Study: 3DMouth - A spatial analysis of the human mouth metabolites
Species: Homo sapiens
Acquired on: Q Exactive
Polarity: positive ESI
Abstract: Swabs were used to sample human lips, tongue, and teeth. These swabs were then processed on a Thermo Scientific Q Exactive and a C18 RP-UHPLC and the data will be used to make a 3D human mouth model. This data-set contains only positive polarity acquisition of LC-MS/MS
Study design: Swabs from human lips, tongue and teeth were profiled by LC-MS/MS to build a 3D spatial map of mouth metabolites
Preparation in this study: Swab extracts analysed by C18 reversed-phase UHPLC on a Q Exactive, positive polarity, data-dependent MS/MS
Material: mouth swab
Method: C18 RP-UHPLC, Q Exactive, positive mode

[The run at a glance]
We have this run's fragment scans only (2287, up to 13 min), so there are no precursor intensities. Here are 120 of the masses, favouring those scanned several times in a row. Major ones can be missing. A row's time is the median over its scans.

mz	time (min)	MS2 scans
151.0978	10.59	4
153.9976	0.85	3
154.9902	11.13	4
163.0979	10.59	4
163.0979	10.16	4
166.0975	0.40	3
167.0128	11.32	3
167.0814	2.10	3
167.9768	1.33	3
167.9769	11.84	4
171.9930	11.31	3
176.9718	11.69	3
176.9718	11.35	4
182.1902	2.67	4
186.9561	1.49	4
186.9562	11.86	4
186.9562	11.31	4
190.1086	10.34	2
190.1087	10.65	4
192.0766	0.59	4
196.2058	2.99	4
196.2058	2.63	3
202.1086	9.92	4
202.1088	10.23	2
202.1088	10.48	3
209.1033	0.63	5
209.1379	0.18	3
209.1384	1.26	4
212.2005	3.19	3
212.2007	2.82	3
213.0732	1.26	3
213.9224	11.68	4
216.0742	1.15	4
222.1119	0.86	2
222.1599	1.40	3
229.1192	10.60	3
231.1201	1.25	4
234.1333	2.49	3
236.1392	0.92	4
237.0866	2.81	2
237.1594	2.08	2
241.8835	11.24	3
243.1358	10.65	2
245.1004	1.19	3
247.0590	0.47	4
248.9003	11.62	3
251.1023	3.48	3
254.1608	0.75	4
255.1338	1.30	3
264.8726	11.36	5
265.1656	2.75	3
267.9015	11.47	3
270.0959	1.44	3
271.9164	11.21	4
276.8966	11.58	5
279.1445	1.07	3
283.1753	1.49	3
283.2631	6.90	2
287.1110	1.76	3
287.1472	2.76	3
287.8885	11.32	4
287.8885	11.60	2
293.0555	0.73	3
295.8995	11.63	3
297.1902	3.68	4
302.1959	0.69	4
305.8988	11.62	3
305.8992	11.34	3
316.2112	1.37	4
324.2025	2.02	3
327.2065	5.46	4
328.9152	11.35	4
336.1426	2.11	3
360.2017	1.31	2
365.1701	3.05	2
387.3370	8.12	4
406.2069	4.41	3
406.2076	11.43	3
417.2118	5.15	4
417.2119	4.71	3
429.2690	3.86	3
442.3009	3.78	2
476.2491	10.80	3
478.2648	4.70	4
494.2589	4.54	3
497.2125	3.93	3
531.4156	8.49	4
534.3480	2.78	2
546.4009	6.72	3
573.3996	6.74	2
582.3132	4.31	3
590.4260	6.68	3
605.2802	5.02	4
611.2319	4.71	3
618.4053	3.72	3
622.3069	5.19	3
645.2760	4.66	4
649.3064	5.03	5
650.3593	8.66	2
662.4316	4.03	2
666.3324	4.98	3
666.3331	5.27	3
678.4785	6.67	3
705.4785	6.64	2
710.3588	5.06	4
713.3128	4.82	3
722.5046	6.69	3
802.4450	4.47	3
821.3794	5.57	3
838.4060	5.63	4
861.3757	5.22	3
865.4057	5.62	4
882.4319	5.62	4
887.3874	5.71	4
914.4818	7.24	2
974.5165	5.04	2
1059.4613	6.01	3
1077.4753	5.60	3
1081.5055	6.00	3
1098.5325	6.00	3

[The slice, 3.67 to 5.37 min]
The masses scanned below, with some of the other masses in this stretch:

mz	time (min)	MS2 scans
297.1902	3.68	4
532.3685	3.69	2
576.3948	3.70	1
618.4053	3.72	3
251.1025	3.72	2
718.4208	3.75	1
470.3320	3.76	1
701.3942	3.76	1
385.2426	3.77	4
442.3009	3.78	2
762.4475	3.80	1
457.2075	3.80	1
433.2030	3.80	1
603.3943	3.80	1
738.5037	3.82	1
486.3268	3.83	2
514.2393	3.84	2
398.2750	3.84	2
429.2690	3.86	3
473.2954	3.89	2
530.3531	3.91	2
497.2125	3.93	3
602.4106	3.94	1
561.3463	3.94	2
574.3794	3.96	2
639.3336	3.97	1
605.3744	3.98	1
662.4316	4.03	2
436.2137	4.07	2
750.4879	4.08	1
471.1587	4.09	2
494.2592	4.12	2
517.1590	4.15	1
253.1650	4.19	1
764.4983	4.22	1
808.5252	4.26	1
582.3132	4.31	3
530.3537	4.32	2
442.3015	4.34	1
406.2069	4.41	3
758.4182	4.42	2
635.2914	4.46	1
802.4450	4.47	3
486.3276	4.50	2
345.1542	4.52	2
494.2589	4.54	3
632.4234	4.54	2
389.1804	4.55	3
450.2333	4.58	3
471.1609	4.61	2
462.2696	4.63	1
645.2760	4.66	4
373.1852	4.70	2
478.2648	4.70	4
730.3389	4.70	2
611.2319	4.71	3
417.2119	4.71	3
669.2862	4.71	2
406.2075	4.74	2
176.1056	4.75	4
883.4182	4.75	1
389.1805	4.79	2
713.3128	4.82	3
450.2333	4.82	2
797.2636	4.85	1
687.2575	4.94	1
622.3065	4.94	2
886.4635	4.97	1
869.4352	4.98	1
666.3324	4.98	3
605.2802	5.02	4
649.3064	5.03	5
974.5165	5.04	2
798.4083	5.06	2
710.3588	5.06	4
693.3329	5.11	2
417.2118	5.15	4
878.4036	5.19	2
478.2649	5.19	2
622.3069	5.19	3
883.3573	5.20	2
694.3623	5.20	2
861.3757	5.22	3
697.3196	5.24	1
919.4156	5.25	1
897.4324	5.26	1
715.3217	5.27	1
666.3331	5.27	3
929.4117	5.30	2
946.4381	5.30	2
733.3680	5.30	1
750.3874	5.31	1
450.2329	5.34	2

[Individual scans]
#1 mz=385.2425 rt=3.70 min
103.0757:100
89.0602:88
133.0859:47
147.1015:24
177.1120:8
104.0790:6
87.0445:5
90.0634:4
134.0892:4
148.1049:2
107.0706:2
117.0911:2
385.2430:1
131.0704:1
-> [M+H]+ of C17H36O9; best candidate, uncertain: COCCOCCOCCOCCOCCOCCOCCOCCO. Likely class: Organooxygen compounds.
Assigned peaks: m/z 87.0445 C4H7O2+ | m/z 89.0602 C4H9O2+ | m/z 103.0757 C5H11O2+ | m/z 147.1015 C7H15O3+ | m/z 177.1120 C8H17O4+ | m/z 385.2430 C17H37O9+ precursor
Candidates for C17H36O9 [M+H]+, with the chance of each: COCCOCCOCCOCCOCCOCCOCCOCCO, p=0.53 | not listed, p=0.47

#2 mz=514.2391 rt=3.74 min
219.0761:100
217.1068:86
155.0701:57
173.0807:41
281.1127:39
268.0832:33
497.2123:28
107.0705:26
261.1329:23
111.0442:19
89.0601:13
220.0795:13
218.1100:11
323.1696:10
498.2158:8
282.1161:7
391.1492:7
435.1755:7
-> Tentative composition C23H36N3O10+.
Assigned peaks: m/z 89.0601 C4H9O2+ | m/z 107.0705 C4H11O3+ | m/z 111.0442 C6H7O2+ | m/z 173.0807 C8H13O4+ | m/z 217.1068 C10H17O5+ | m/z 219.0761 C11H11N2O3+ | m/z 261.1329 C12H21O6+ | m/z 268.0832 C12H14NO6+ | m/z 281.1127 C13H17N2O5+ | m/z 323.1696 C14H27O8+ (C9H9N3O2 lost) | m/z 435.1755 C21H27N2O8+ | m/z 497.2123 C23H33N2O10+ (NH3 lost)

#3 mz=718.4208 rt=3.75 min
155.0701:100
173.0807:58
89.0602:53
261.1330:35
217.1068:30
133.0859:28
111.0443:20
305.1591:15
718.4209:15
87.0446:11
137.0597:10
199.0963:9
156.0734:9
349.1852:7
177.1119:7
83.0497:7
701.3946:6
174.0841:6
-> C32H64NO16+; most likely C32H60O16 as [M+NH4]+. No structure assigned.
Assigned peaks: m/z 83.0497 C5H7O+ | m/z 87.0446 C4H7O2+ | m/z 89.0602 C4H9O2+ | m/z 111.0443 C6H7O2+ | m/z 137.0597 C8H9O2+ | m/z 173.0807 C8H13O4+ | m/z 177.1119 C8H17O4+ | m/z 199.0963 C10H15O4+ | m/z 217.1068 C10H17O5+ | m/z 261.1330 C12H21O6+ | m/z 305.1591 C14H25O7+ | m/z 349.1852 C16H29O8+ | m/z 701.3946 C32H61O16+ (NH3 lost) | m/z 718.4209 C32H64NO16+ precursor

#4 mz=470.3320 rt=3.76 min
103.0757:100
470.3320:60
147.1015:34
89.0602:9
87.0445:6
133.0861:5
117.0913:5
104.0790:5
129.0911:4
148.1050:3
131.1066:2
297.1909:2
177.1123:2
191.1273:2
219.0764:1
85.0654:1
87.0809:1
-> Tentative composition C22H48NO9+. Another ion of the same compound would help confirm this.
Assigned peaks: m/z 87.0445 C4H7O2+ | m/z 89.0602 C4H9O2+ | m/z 103.0757 C5H11O2+ | m/z 117.0913 C6H13O2+ | m/z 147.1015 C7H15O3+ | m/z 470.3320 C22H48NO9+ precursor

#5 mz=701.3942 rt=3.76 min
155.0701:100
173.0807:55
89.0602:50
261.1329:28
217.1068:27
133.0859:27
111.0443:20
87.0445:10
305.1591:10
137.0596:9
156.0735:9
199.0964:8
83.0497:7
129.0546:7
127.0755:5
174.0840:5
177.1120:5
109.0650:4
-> Appears at about the same time as scan 3, and together they fit one molecule, C32H60O16, as [M+NH4]+ there and [M+H]+ here. So this ion is probably C32H61O16+.
Assigned peaks: m/z 83.0497 C5H7O+ | m/z 87.0445 C4H7O2+ | m/z 89.0602 C4H9O2+ | m/z 109.0650 C7H9O+ | m/z 111.0443 C6H7O2+ | m/z 127.0755 C7H11O2+ | m/z 129.0546 C6H9O3+ | m/z 137.0596 C8H9O2+ | m/z 173.0807 C8H13O4+ | m/z 177.1120 C8H17O4+ | m/z 199.0964 C10H15O4+ | m/z 217.1068 C10H17O5+ | m/z 261.1329 C12H21O6+ | m/z 305.1591 C14H25O7+

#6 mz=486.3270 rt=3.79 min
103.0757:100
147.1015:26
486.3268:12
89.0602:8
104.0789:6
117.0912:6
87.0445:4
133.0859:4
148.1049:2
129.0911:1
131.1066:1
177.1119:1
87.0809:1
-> [M+NH4]+ of C22H44O10; best candidate, uncertain: C=CCOCCOCCOCCOCCOCCOCCOCCOCCOCCOC. Likely class: Organooxygen compounds.
Assigned peaks: m/z 87.0445 C4H7O2+ | m/z 89.0602 C4H9O2+ | m/z 103.0757 C5H11O2+ | m/z 117.0912 C6H13O2+ | m/z 147.1015 C7H15O3+ | m/z 486.3268 C22H48NO10+ precursor
Candidates for C22H44O10 [M+NH4]+, with the chance of each: C=CCOCCOCCOCCOCCOCCOCCOCCOCCOCCOC, p=0.59 | not listed, p=0.41

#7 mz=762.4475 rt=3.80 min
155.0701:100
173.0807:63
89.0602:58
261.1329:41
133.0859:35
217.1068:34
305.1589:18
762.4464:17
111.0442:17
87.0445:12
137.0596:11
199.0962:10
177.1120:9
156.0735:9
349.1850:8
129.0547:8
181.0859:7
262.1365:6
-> By mass alone: 89.0602 C4H9O2+, 87.0445 C4H7O2+. No confident formula. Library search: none.

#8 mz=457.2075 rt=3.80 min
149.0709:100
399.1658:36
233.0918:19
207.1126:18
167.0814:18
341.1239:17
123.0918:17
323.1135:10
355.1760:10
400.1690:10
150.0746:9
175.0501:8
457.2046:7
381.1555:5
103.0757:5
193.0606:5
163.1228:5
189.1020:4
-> Tentative composition C20H34NaO10+. Another ion of the same compound would help confirm this. Some main peaks are unassigned, so the spectrum may be mixed.

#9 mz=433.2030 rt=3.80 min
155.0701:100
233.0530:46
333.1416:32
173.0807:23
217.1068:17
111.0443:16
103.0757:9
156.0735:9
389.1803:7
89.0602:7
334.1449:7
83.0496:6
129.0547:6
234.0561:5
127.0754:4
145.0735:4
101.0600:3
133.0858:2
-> [M+H]+ of C20H32O10; best candidate, uncertain: 1,4,7,14,17,20-hexaoxacyclohexacosane-8,13,21,26-tetrone, O=C1CCCCC(=O)OCCOCCOC(=O)CCCCC(=O)OCCOCCO1. Likely class: Carboxylic acids and derivatives.
Assigned peaks: m/z 83.0496 C5H7O+ | m/z 89.0602 C4H9O2+ | m/z 103.0757 C5H11O2+ | m/z 111.0443 C6H7O2+ | m/z 127.0754 C7H11O2+ | m/z 129.0547 C6H9O3+ | m/z 173.0807 C8H13O4+ | m/z 217.1068 C10H17O5+ | m/z 389.1803 C18H29O9+ (C2H4O lost)
Candidates for C20H32O10 [M+H]+, with the chance of each: 1,4,7,14,17,20-hexaoxacyclohexacosane-8,13,21,26-tetrone, O=C1CCCCC(=O)OCCOCCOC(=O)CCCCC(=O)OCCOCCO1, p=0.62 | not listed, p=0.38

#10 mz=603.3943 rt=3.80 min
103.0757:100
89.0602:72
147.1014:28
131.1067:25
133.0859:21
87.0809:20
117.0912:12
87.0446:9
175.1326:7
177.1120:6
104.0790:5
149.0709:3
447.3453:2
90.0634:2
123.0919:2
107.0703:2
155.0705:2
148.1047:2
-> Tentative composition C28H59O13+. Likely class: Organooxygen compounds.
Assigned peaks: m/z 87.0446 C4H7O2+ | m/z 87.0809 C5H11O+ | m/z 89.0602 C4H9O2+ | m/z 103.0757 C5H11O2+ | m/z 117.0912 C6H13O2+ | m/z 131.1067 C7H15O2+ | m/z 147.1014 C7H15O3+ | m/z 175.1326 C9H19O3+ | m/z 177.1120 C8H17O4+

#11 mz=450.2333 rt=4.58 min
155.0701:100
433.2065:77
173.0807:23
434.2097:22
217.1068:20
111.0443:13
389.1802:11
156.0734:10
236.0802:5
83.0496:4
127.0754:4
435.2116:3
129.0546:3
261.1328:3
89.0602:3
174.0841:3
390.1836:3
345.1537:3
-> Likely 1,4,7,14,17,20-hexaoxacyclohexacosane-8,13,21,26-tetrone, O=C1CCCCC(=O)OCCOCCOC(=O)CCCCC(=O)OCCOCCO1 (C20H32O10, [M+NH4]+). Likely class: Carboxylic acids and derivatives.
Assigned peaks: m/z 83.0496 C5H7O+ | m/z 111.0443 C6H7O2+ | m/z 173.0807 C8H13O4+ | m/z 217.1068 C10H17O5+ | m/z 389.1802 C18H29O9+ (C2H7NO lost) | m/z 433.2065 C20H33O10+ (NH3 lost)
Candidates for C20H32O10 [M+NH4]+, with the chance of each: 1,4,7,14,17,20-hexaoxacyclohexacosane-8,13,21,26-tetrone, O=C1CCCCC(=O)OCCOCCOC(=O)CCCCC(=O)OCCOCCO1, p=0.74 | not listed, p=0.26

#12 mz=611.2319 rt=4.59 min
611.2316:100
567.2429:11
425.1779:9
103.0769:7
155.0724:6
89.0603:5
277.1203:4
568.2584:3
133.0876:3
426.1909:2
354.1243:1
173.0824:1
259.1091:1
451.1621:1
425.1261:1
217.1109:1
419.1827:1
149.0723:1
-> Neutral losses: CO2 to 567.2429. By mass alone: 103.0769 C5H11O2+, 89.0603 C4H9O2+. No confident formula. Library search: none.

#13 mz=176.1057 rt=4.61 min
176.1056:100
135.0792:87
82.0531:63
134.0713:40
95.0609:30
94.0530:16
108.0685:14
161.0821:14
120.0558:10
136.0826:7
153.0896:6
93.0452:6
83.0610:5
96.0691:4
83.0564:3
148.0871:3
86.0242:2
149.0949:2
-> No confident formula. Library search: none.

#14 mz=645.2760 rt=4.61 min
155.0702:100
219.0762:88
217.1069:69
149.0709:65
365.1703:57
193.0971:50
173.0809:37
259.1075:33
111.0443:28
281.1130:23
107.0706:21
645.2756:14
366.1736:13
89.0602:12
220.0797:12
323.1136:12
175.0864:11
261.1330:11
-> By mass alone: 107.0706 C4H11O3+, 89.0602 C4H9O2+. No confident formula. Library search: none.

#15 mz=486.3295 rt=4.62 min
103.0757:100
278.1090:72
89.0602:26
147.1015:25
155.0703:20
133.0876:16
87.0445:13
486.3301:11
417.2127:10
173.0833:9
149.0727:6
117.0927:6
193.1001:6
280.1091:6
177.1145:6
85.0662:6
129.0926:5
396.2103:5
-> [M+NH4]+ of C22H44O10; best candidate, uncertain: C=CCOCCOCCOCCOCCOCCOCCOCCOCCOCCOC. Likely class: Organooxygen compounds. A better scan would help confirm this.
Assigned peaks: m/z 85.0662 C5H9O+ | m/z 87.0445 C4H7O2+ | m/z 89.0602 C4H9O2+ | m/z 103.0757 C5H11O2+ | m/z 117.0927 C6H13O2+ | m/z 129.0926 C7H13O2+ | m/z 147.1015 C7H15O3+ | m/z 177.1145 C8H17O4+ | m/z 193.1001 C15H13+ | m/z 486.3301 C22H48NO10+ precursor
Candidates for C22H44O10 [M+NH4]+, with the chance of each: C=CCOCCOCCOCCOCCOCCOCCOCCOCCOCCOC, p=0.56 | not listed, p=0.44

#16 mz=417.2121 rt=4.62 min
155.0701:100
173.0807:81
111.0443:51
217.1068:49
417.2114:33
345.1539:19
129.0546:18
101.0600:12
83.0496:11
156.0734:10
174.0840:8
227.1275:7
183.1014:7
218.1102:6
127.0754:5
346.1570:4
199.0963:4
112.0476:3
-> C20H33O9+; most likely C20H32O9 as [M+H]+. No structure assigned.
Assigned peaks: m/z 83.0496 C5H7O+ | m/z 101.0600 C5H9O2+ | m/z 111.0443 C6H7O2+ | m/z 127.0754 C7H11O2+ | m/z 129.0546 C6H9O3+ | m/z 173.0807 C8H13O4+ | m/z 183.1014 C10H15O3+ | m/z 217.1068 C10H17O5+ | m/z 227.1275 C12H19O4+ (C8H14O5 lost) | m/z 345.1539 C16H25O8+ (C4H8O lost) | m/z 417.2114 C20H33O9+ precursor
Candidates for C20H32O9 [M+H]+, with the chance of each: O=C1CCCCC(=O)OCCOCCOC(=O)CCCCC(=O)OCCCCO1 (in silico), p=0.12 | CC1CCOC(=O)CCCCC(=O)OCCOCCOC(=O)CCCCC(=O)O1 (in silico), p=0.03 | not listed, p=0.85

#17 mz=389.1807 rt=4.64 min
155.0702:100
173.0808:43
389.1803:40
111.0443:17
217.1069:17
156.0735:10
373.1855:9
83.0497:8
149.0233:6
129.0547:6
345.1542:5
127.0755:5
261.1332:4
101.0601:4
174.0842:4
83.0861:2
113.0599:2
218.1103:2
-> Tentative composition C18H29O9+. May be an in-source fragment.
Assigned peaks: m/z 83.0497 C5H7O+ | m/z 111.0443 C6H7O2+ | m/z 127.0755 C7H11O2+ | m/z 129.0547 C6H9O3+ | m/z 149.0233 C8H5O3+ | m/z 173.0808 C8H13O4+ | m/z 217.1069 C10H17O5+ (C8H12O4 lost) | m/z 261.1332 C12H21O6+ (C6H8O3 lost) | m/z 345.1542 C16H25O8+ (C2H4O lost) | m/z 389.1803 C18H29O9+ precursor

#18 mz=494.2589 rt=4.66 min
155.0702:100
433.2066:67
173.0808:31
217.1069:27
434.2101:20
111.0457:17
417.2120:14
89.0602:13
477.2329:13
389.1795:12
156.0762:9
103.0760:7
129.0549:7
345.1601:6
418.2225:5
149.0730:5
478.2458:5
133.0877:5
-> C22H40NO11+; most likely C22H36O11 as [M+NH4]+. No structure assigned. Likely class: Carboxylic acids and derivatives.
Assigned peaks: m/z 89.0602 C4H9O2+ | m/z 103.0760 C5H11O2+ | m/z 111.0457 C6H7O2+ | m/z 129.0549 C6H9O3+ | m/z 173.0808 C8H13O4+ | m/z 217.1069 C10H17O5+ | m/z 389.1795 C18H29O9+ (C4H11NO2 lost) | m/z 417.2120 C20H33O9+ (C2H7NO2 lost) | m/z 433.2066 C20H33O10+ (C2H7NO lost) | m/z 477.2329 C22H37O11+ (NH3 lost)
Candidates for C22H36O11 [M+NH4]+, with the chance of each: O=C1CCCCC(=O)OCCOCCOC(=O)CCCCC(=O)OCCOCCOCCO1 (in silico), p=0.09 | O=C1CCCCC(=O)OCCOC(=O)CCCCC(=O)OCCOCCOCCOCCO1 (in silico), p=0.03 | not listed, p=0.88

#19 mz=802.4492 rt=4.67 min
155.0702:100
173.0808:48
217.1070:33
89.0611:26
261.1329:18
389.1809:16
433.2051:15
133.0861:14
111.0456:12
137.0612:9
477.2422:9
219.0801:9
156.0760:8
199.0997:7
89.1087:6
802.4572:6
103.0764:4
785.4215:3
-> Tentative composition C36H68NO18+.
Assigned peaks: m/z 89.0611 C4H9O2+ | m/z 103.0764 C5H11O2+ | m/z 111.0456 C6H7O2+ | m/z 137.0612 C8H9O2+ | m/z 173.0808 C8H13O4+ | m/z 217.1070 C10H17O5+ | m/z 219.0801 C16H11O+ | m/z 261.1329 C12H21O6+ | m/z 389.1809 C18H29O9+

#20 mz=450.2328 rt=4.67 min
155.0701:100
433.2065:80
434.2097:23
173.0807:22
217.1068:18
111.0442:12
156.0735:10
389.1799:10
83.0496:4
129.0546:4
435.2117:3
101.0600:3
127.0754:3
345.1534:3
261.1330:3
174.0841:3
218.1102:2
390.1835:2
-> Likely 1,4,7,14,17,20-hexaoxacyclohexacosane-8,13,21,26-tetrone, O=C1CCCCC(=O)OCCOCCOC(=O)CCCCC(=O)OCCOCCO1 (C20H32O10, [M+NH4]+). Likely class: Carboxylic acids and derivatives.
Assigned peaks: m/z 111.0442 C6H7O2+ | m/z 173.0807 C8H13O4+ | m/z 217.1068 C10H17O5+ | m/z 389.1799 C18H29O9+ (C2H7NO lost) | m/z 433.2065 C20H33O10+ (NH3 lost)
Candidates for C20H32O10 [M+NH4]+, with the chance of each: 1,4,7,14,17,20-hexaoxacyclohexacosane-8,13,21,26-tetrone, O=C1CCCCC(=O)OCCOCCOC(=O)CCCCC(=O)OCCOCCO1, p=0.74 | not listed, p=0.26

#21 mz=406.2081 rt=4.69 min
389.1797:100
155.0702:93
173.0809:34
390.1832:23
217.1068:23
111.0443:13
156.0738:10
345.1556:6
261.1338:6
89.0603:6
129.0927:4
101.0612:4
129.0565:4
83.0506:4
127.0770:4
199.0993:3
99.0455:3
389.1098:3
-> Tentatively 1,4,7,14,17-pentaoxacyclotricosane-8,13,18,23-tetrone, O=C1CCCCC(=O)OCCOC(=O)CCCCC(=O)OCCOCCO1 or a related isomer (C18H28O9, [M+NH4]+).
Assigned peaks: m/z 89.0603 C4H9O2+ | m/z 101.0612 C5H9O2+ | m/z 111.0443 C6H7O2+ | m/z 129.0565 C6H9O3+ | m/z 129.0927 C7H13O2+ | m/z 173.0809 C8H13O4+ | m/z 217.1068 C10H17O5+ (C8H15NO4 lost) | m/z 261.1338 C12H21O6+ (C6H11NO3 lost) | m/z 345.1556 C16H25O8+ (C2H7NO lost) | m/z 389.1797 C18H29O9+ (NH3 lost)
Candidates for C18H28O9 [M+NH4]+, with the chance of each: 1,4,7,14,17-pentaoxacyclotricosane-8,13,18,23-tetrone, O=C1CCCCC(=O)OCCOC(=O)CCCCC(=O)OCCOCCO1, p=0.36 | not listed, p=0.64

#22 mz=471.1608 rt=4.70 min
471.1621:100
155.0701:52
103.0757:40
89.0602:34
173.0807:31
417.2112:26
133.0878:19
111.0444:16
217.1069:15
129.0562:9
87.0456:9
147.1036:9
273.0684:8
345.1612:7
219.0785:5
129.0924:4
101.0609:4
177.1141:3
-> C20H32KO10+; most likely C20H32O10 as [M+K]+. No structure assigned. Another ion of the same compound would help confirm this.
Assigned peaks: m/z 87.0456 C4H7O2+ | m/z 89.0602 C4H9O2+ | m/z 101.0609 C5H9O2+ | m/z 103.0757 C5H11O2+ | m/z 111.0444 C6H7O2+ | m/z 129.0562 C6H9O3+ | m/z 129.0924 C7H13O2+ | m/z 147.1036 C7H15O3+ | m/z 173.0807 C8H13O4+ | m/z 177.1141 C8H17O4+ | m/z 217.1069 C10H17O5+ | m/z 219.0785 C11H16KO2+ | m/z 471.1621 C20H32KO10+ precursor

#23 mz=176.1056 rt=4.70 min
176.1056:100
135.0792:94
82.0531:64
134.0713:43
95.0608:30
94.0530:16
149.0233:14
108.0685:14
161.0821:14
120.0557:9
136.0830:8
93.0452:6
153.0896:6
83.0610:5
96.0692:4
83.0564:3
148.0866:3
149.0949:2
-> No confident formula. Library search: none.

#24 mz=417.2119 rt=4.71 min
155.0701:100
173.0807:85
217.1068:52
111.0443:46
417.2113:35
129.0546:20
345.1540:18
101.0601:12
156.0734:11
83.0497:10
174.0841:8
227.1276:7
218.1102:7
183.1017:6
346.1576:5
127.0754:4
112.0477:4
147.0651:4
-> C20H33O9+; most likely C20H32O9 as [M+H]+. No structure assigned.
Assigned peaks: m/z 83.0497 C5H7O+ | m/z 101.0601 C5H9O2+ | m/z 111.0443 C6H7O2+ | m/z 127.0754 C7H11O2+ | m/z 129.0546 C6H9O3+ | m/z 173.0807 C8H13O4+ | m/z 183.1017 C10H15O3+ | m/z 217.1068 C10H17O5+ | m/z 227.1276 C12H19O4+ (C8H14O5 lost) | m/z 345.1540 C16H25O8+ (C4H8O lost) | m/z 417.2113 C20H33O9+ precursor
Candidates for C20H32O9 [M+H]+, with the chance of each: O=C1CCCCC(=O)OCCOCCOC(=O)CCCCC(=O)OCCCCO1 (in silico), p=0.12 | CC1CCOC(=O)CCCCC(=O)OCCOCCOC(=O)CCCCC(=O)O1 (in silico), p=0.03 | not listed, p=0.85

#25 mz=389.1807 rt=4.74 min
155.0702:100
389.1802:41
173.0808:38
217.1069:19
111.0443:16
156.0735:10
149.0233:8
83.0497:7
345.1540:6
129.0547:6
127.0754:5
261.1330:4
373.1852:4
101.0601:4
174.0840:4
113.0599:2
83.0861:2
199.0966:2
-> [M+H]+ of C18H28O9; best candidate, uncertain: 1,4,7,14,17-pentaoxacyclotricosane-8,13,18,23-tetrone, O=C1CCCCC(=O)OCCOC(=O)CCCCC(=O)OCCOCCO1.
Assigned peaks: m/z 83.0497 C5H7O+ | m/z 111.0443 C6H7O2+ | m/z 127.0754 C7H11O2+ | m/z 129.0547 C6H9O3+ | m/z 149.0233 C8H5O3+ | m/z 173.0808 C8H13O4+ | m/z 217.1069 C10H17O5+ (C8H12O4 lost) | m/z 261.1330 C12H21O6+ (C6H8O3 lost) | m/z 345.1540 C16H25O8+ (C2H4O lost) | m/z 389.1802 C18H29O9+ precursor
Candidates for C18H28O9 [M+H]+, with the chance of each: 1,4,7,14,17-pentaoxacyclotricosane-8,13,18,23-tetrone, O=C1CCCCC(=O)OCCOC(=O)CCCCC(=O)OCCOCCO1, p=0.65 | not listed, p=0.35

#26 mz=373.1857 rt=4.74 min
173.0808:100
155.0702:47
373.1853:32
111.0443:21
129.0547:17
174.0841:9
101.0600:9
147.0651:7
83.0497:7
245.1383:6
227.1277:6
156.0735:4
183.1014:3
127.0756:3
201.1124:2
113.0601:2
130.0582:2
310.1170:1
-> C18H29O8+; most likely C18H28O8 as [M+H]+. No structure assigned.
Assigned peaks: m/z 83.0497 C5H7O+ | m/z 101.0600 C5H9O2+ | m/z 111.0443 C6H7O2+ | m/z 129.0547 C6H9O3+ | m/z 147.0651 C6H11O4+ | m/z 173.0808 C8H13O4+ | m/z 227.1277 C12H19O4+ (C6H10O4 lost) | m/z 245.1383 C12H21O5+ (C6H8O3 lost) | m/z 373.1853 C18H29O8+ precursor
Candidates for C18H28O8 [M+H]+, with the chance of each: O=C1CCCCC(=O)OCCOC(=O)CCCCC(=O)OCCCCO1 (in silico), p=0.12 | O=C1CCCCC(=O)OCCCCOC(=O)CCC(=O)OCCCCO1 (in silico), p=0.03 | not listed, p=0.85

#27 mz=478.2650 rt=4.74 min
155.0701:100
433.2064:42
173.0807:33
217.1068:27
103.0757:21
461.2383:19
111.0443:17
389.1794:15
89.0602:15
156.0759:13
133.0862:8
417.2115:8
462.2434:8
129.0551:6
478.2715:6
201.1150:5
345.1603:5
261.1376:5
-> C22H40NO10+; most likely C22H36O10 as [M+NH4]+. No structure assigned. A better scan would help confirm this.
Assigned peaks: m/z 89.0602 C4H9O2+ | m/z 103.0757 C5H11O2+ | m/z 111.0443 C6H7O2+ | m/z 129.0551 C6H9O3+ | m/z 173.0807 C8H13O4+ | m/z 217.1068 C10H17O5+ | m/z 389.1794 C18H29O9+ (C4H11NO lost) | m/z 417.2115 C20H33O9+ (C2H7NO lost) | m/z 433.2064 C20H33O10+ (C2H7N lost) | m/z 461.2383 C22H37O10+ (NH3 lost) | m/z 478.2715 C22H40NO10+ precursor

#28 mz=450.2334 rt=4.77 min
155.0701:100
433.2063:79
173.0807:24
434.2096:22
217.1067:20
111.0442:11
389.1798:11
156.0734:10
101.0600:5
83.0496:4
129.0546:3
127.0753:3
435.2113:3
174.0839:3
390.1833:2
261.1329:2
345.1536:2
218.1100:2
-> Likely 1,4,7,14,17,20-hexaoxacyclohexacosane-8,13,21,26-tetrone, O=C1CCCCC(=O)OCCOCCOC(=O)CCCCC(=O)OCCOCCO1 (C20H32O10, [M+NH4]+). Likely class: Carboxylic acids and derivatives.
Assigned peaks: m/z 83.0496 C5H7O+ | m/z 101.0600 C5H9O2+ | m/z 111.0442 C6H7O2+ | m/z 173.0807 C8H13O4+ | m/z 217.1067 C10H17O5+ | m/z 389.1798 C18H29O9+ (C2H7NO lost) | m/z 433.2063 C20H33O10+ (NH3 lost)
Candidates for C20H32O10 [M+NH4]+, with the chance of each: 1,4,7,14,17,20-hexaoxacyclohexacosane-8,13,21,26-tetrone, O=C1CCCCC(=O)OCCOCCOC(=O)CCCCC(=O)OCCOCCO1, p=0.74 | not listed, p=0.26

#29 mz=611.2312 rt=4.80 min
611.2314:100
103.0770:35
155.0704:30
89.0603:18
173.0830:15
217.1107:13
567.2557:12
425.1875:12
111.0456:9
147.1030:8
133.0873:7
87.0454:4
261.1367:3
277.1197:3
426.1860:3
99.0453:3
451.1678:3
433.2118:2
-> By mass alone: 111.0456 C6H7O2+, 103.0770 C5H11O2+, 89.0603 C4H9O2+, 87.0454 C4H7O2+. No confident formula. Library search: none.

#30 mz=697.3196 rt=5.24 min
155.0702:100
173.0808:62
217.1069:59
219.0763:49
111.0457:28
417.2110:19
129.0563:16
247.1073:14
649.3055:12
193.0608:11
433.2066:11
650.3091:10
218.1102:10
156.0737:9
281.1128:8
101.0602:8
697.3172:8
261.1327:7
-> By mass alone: 111.0457 C6H7O2+. No confident formula. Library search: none.

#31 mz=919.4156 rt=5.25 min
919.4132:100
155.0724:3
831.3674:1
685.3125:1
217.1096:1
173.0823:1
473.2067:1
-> C41H68NaO21+; most likely C41H68O21 as [M+Na]+. No structure assigned. Another ion of the same compound would help confirm this.
Assigned peaks: m/z 173.0823 C8H13O4+ | m/z 217.1096 C10H17O5+ | m/z 919.4132 C41H68NaO21+ precursor

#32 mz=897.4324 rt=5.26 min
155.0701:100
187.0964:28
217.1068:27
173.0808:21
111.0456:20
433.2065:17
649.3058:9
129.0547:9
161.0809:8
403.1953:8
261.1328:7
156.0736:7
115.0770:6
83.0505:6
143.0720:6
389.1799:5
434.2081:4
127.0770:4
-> Comes out with scan 31, and together they fit one molecule, C41H68O21, as [M+Na]+ there and [M+H]+ here. That would make the ion C41H69O21+.
Assigned peaks: m/z 83.0505 C5H7O+ | m/z 111.0456 C6H7O2+ | m/z 115.0770 C6H11O2+ | m/z 129.0547 C6H9O3+ | m/z 143.0720 C7H11O3+ | m/z 161.0809 C7H13O4+ | m/z 173.0808 C8H13O4+ | m/z 187.0964 C9H15O4+ | m/z 217.1068 C10H17O5+ | m/z 261.1328 C12H21O6+ | m/z 649.3058 C30H49O15+

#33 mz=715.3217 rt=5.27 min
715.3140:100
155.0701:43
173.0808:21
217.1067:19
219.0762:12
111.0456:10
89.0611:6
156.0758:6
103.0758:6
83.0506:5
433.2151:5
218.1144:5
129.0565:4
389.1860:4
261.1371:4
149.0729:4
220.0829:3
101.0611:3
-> C32H52NaO16+; most likely C32H52O16 as [M+Na]+. No structure assigned. Another ion of the same compound would help confirm this.
Assigned peaks: m/z 83.0506 C5H7O+ | m/z 89.0611 C4H9O2+ | m/z 101.0611 C5H9O2+ | m/z 103.0758 C5H11O2+ | m/z 111.0456 C6H7O2+ | m/z 129.0565 C6H9O3+ | m/z 173.0808 C8H13O4+ | m/z 715.3140 C32H52NaO16+ precursor

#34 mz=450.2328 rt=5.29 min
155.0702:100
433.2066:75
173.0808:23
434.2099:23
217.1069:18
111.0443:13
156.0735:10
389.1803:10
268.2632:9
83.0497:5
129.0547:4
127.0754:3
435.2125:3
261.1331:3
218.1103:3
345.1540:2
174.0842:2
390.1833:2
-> Likely 1,4,7,14,17,20-hexaoxacyclohexacosane-8,13,21,26-tetrone, O=C1CCCCC(=O)OCCOCCOC(=O)CCCCC(=O)OCCOCCO1 (C20H32O10, [M+NH4]+). Likely class: Carboxylic acids and derivatives.
Assigned peaks: m/z 83.0497 C5H7O+ | m/z 111.0443 C6H7O2+ | m/z 173.0808 C8H13O4+ | m/z 217.1069 C10H17O5+ | m/z 389.1803 C18H29O9+ (C2H7NO lost) | m/z 433.2066 C20H33O10+ (NH3 lost)
Candidates for C20H32O10 [M+NH4]+, with the chance of each: 1,4,7,14,17,20-hexaoxacyclohexacosane-8,13,21,26-tetrone, O=C1CCCCC(=O)OCCOCCOC(=O)CCCCC(=O)OCCOCCO1, p=0.74 | not listed, p=0.26

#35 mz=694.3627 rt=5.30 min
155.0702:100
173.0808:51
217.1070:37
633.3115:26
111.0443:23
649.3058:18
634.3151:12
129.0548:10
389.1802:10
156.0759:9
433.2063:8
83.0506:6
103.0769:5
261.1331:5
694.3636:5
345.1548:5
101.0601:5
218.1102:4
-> Tentative composition C32H56NO15+.
Assigned peaks: m/z 83.0506 C5H7O+ | m/z 101.0601 C5H9O2+ | m/z 103.0769 C5H11O2+ | m/z 111.0443 C6H7O2+ | m/z 129.0548 C6H9O3+ | m/z 173.0808 C8H13O4+ | m/z 217.1070 C10H17O5+ | m/z 261.1331 C12H21O6+ | m/z 345.1548 C16H25O8+ | m/z 389.1802 C18H29O9+ | m/z 433.2063 C20H33O10+ | m/z 633.3115 C30H49O14+ (C2H7NO lost) | m/z 649.3058 C30H49O15+ (C2H7N lost) | m/z 694.3636 C32H56NO15+ precursor

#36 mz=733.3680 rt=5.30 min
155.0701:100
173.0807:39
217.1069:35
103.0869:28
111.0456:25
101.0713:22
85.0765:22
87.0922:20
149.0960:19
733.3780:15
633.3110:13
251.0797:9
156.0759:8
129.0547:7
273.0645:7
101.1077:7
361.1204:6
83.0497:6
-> By mass alone: 111.0456 C6H7O2+, 103.0869 C4H11N2O+, 101.1077 C5H13N2+, 101.0713 C4H9N2O+, 87.0922 C4H11N2+, 85.0765 C4H9N2+. No confident formula. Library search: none.

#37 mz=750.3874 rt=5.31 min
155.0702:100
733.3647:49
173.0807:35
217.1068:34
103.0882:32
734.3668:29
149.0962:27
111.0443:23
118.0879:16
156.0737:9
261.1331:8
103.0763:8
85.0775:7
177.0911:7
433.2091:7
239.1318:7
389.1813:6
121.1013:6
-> Neutral losses: NH3 to 733.3647. By mass alone: 118.0879 C5H12NO2+, 103.0882 C4H11N2O+, 85.0775 C4H9N2+. Tentative formulas, best first: C43H52N5O7+ 0.16; C48H52N3O5+ 0.11. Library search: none.

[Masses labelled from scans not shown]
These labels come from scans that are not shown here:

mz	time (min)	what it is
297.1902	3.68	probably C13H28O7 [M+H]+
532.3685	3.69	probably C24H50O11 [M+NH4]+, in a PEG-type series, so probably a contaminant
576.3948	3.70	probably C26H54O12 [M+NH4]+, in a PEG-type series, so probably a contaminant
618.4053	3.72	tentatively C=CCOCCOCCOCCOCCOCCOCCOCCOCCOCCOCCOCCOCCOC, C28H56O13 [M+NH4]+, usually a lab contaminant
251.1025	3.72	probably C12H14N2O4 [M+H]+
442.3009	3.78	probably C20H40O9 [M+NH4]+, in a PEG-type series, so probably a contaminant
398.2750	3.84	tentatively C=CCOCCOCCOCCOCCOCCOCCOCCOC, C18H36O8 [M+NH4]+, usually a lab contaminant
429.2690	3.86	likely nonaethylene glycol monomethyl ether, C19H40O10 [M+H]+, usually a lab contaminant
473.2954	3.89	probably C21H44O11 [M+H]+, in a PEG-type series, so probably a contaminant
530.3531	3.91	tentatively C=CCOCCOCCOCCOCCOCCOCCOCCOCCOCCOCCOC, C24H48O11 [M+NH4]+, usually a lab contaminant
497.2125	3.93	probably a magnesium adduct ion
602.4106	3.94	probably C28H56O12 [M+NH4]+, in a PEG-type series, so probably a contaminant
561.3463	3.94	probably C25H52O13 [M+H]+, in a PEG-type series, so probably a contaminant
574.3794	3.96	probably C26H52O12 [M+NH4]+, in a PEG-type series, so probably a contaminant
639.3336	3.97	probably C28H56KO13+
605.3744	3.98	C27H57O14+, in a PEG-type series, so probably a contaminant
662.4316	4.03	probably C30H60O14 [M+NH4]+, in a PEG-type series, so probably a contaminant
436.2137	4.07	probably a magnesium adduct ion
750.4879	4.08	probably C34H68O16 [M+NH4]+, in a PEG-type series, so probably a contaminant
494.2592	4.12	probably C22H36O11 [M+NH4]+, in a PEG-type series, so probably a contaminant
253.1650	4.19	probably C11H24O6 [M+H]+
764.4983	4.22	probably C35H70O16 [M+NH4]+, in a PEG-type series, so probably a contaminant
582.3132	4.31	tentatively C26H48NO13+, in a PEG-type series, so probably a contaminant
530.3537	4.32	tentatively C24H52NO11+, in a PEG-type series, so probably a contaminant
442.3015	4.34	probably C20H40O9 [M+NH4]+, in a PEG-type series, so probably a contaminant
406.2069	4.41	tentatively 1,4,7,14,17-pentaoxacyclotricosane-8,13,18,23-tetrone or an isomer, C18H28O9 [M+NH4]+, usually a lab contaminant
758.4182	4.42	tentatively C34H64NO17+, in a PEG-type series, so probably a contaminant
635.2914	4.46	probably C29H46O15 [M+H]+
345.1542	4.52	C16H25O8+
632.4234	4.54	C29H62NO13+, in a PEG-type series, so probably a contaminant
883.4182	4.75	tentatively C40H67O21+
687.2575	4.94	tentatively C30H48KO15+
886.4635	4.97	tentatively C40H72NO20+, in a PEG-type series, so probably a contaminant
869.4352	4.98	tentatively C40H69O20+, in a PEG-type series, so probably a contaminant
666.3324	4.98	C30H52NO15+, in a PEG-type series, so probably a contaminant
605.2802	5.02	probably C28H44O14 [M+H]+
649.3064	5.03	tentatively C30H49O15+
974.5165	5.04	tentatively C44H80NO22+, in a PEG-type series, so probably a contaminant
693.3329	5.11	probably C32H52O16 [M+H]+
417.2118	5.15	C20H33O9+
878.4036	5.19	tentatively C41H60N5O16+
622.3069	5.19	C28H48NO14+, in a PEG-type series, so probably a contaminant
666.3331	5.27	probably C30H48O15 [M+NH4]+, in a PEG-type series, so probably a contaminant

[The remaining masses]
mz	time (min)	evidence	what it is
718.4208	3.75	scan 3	probably C32H60O16 [M+NH4]+, in a PEG-type series, so probably a contaminant
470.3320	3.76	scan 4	tentatively C22H48NO9+, in a PEG-type series, so probably a contaminant
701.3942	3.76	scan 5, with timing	probably [M+H]+ of the molecule that gives 718.4208 (C32H60O16), in a PEG-type series, so probably a contaminant
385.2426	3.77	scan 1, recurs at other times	tentatively COCCOCCOCCOCCOCCOCCOCCOCCO, C17H36O9 [M+H]+, usually a lab contaminant (perhaps background, or a peak's tail)
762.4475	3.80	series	probably an ethoxylated polymer, in a series with steps of C2H4O
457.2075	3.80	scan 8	tentatively C20H34NaO10+ (the spectrum may be mixed)
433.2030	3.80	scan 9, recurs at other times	tentatively 1,4,7,14,17,20-hexaoxacyclohexacosane-8,13,21,26-tetrone, C20H32O10 [M+H]+, usually a lab contaminant (perhaps background, or a peak's tail)
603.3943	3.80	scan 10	tentatively C28H59O13+
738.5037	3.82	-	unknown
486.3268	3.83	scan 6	tentatively C=CCOCCOCCOCCOCCOCCOCCOCCOCCOCCOC, C22H44O10 [M+NH4]+, usually a lab contaminant
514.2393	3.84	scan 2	tentatively C23H36N3O10+
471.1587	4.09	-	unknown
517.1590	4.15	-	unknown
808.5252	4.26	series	probably an ethoxylated polymer, in a series with steps of C2H4O
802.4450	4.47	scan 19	tentatively C36H68NO18+, in a PEG-type series, so probably a contaminant
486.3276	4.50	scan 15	tentatively C=CCOCCOCCOCCOCCOCCOCCOCCOCCOCCOC, C22H44O10 [M+NH4]+, usually a lab contaminant
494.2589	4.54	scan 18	probably C22H36O11 [M+NH4]+, in a PEG-type series, so probably a contaminant
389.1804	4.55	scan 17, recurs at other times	tentatively C18H29O9+ (perhaps background, or a peak's tail)
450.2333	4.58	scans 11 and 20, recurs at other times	likely 1,4,7,14,17,20-hexaoxacyclohexacosane-8,13,21,26-tetrone, C20H32O10 [M+NH4]+, usually a lab contaminant (perhaps background, or a peak's tail)
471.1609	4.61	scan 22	probably C20H32O10 [M+K]+
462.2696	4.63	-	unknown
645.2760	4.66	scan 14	unknown
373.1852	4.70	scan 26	probably C18H28O8 [M+H]+
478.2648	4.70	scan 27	probably C22H36O10 [M+NH4]+
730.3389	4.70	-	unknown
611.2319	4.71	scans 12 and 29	unknown
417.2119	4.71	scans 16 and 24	probably C20H32O9 [M+H]+
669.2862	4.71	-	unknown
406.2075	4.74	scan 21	tentatively 1,4,7,14,17-pentaoxacyclotricosane-8,13,18,23-tetrone or an isomer, C18H28O9 [M+NH4]+, usually a lab contaminant
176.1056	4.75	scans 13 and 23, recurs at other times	unknown (perhaps background, or a peak's tail)
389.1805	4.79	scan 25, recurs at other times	tentatively 1,4,7,14,17-pentaoxacyclotricosane-8,13,18,23-tetrone, C18H28O9 [M+H]+, usually a lab contaminant (perhaps background, or a peak's tail)
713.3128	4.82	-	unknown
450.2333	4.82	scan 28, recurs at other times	likely 1,4,7,14,17,20-hexaoxacyclohexacosane-8,13,21,26-tetrone, C20H32O10 [M+NH4]+, usually a lab contaminant (perhaps background, or a peak's tail)
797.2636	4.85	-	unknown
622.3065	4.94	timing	probably [M+NH4]+ of the molecule that gives 605.2802 (C28H44O14)
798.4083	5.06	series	probably an ethoxylated polymer, in a series with steps of C2H4O
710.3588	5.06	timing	probably [M+NH4]+ of the molecule that gives 693.3329 (C32H52O16)
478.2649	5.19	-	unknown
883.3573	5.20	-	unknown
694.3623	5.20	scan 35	tentatively C32H56NO15+
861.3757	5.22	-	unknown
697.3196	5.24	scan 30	unknown
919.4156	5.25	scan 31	probably C41H68O21 [M+Na]+
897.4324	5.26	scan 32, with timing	probably [M+H]+ of the molecule that gives 919.4156 (C41H68O21)
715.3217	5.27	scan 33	probably C32H52O16 [M+Na]+
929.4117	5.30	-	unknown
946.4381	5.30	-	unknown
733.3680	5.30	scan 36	unknown
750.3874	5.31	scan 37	unknown
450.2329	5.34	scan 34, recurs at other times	likely 1,4,7,14,17,20-hexaoxacyclohexacosane-8,13,21,26-tetrone, C20H32O10 [M+NH4]+, usually a lab contaminant (perhaps background, or a peak's tail)

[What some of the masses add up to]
- At 3.75 min, 2 masses probably come from one molecule, C32H60O16, in a PEG-type series, so probably a contaminant: 718.4208 [M+NH4]+ and 701.3942 [M+H]+.
- At 5.02 min, 2 masses probably come from one molecule, C28H44O14: 605.2802 [M+H]+ and 622.3065 [M+NH4]+.
- At 5.11 min, 2 masses probably come from one molecule, C32H52O16: 693.3329 [M+H]+ and 710.3588 [M+NH4]+.
- At 5.25 min, 2 masses probably come from one molecule, C41H68O21: 919.4156 [M+Na]+ and 897.4324 [M+H]+.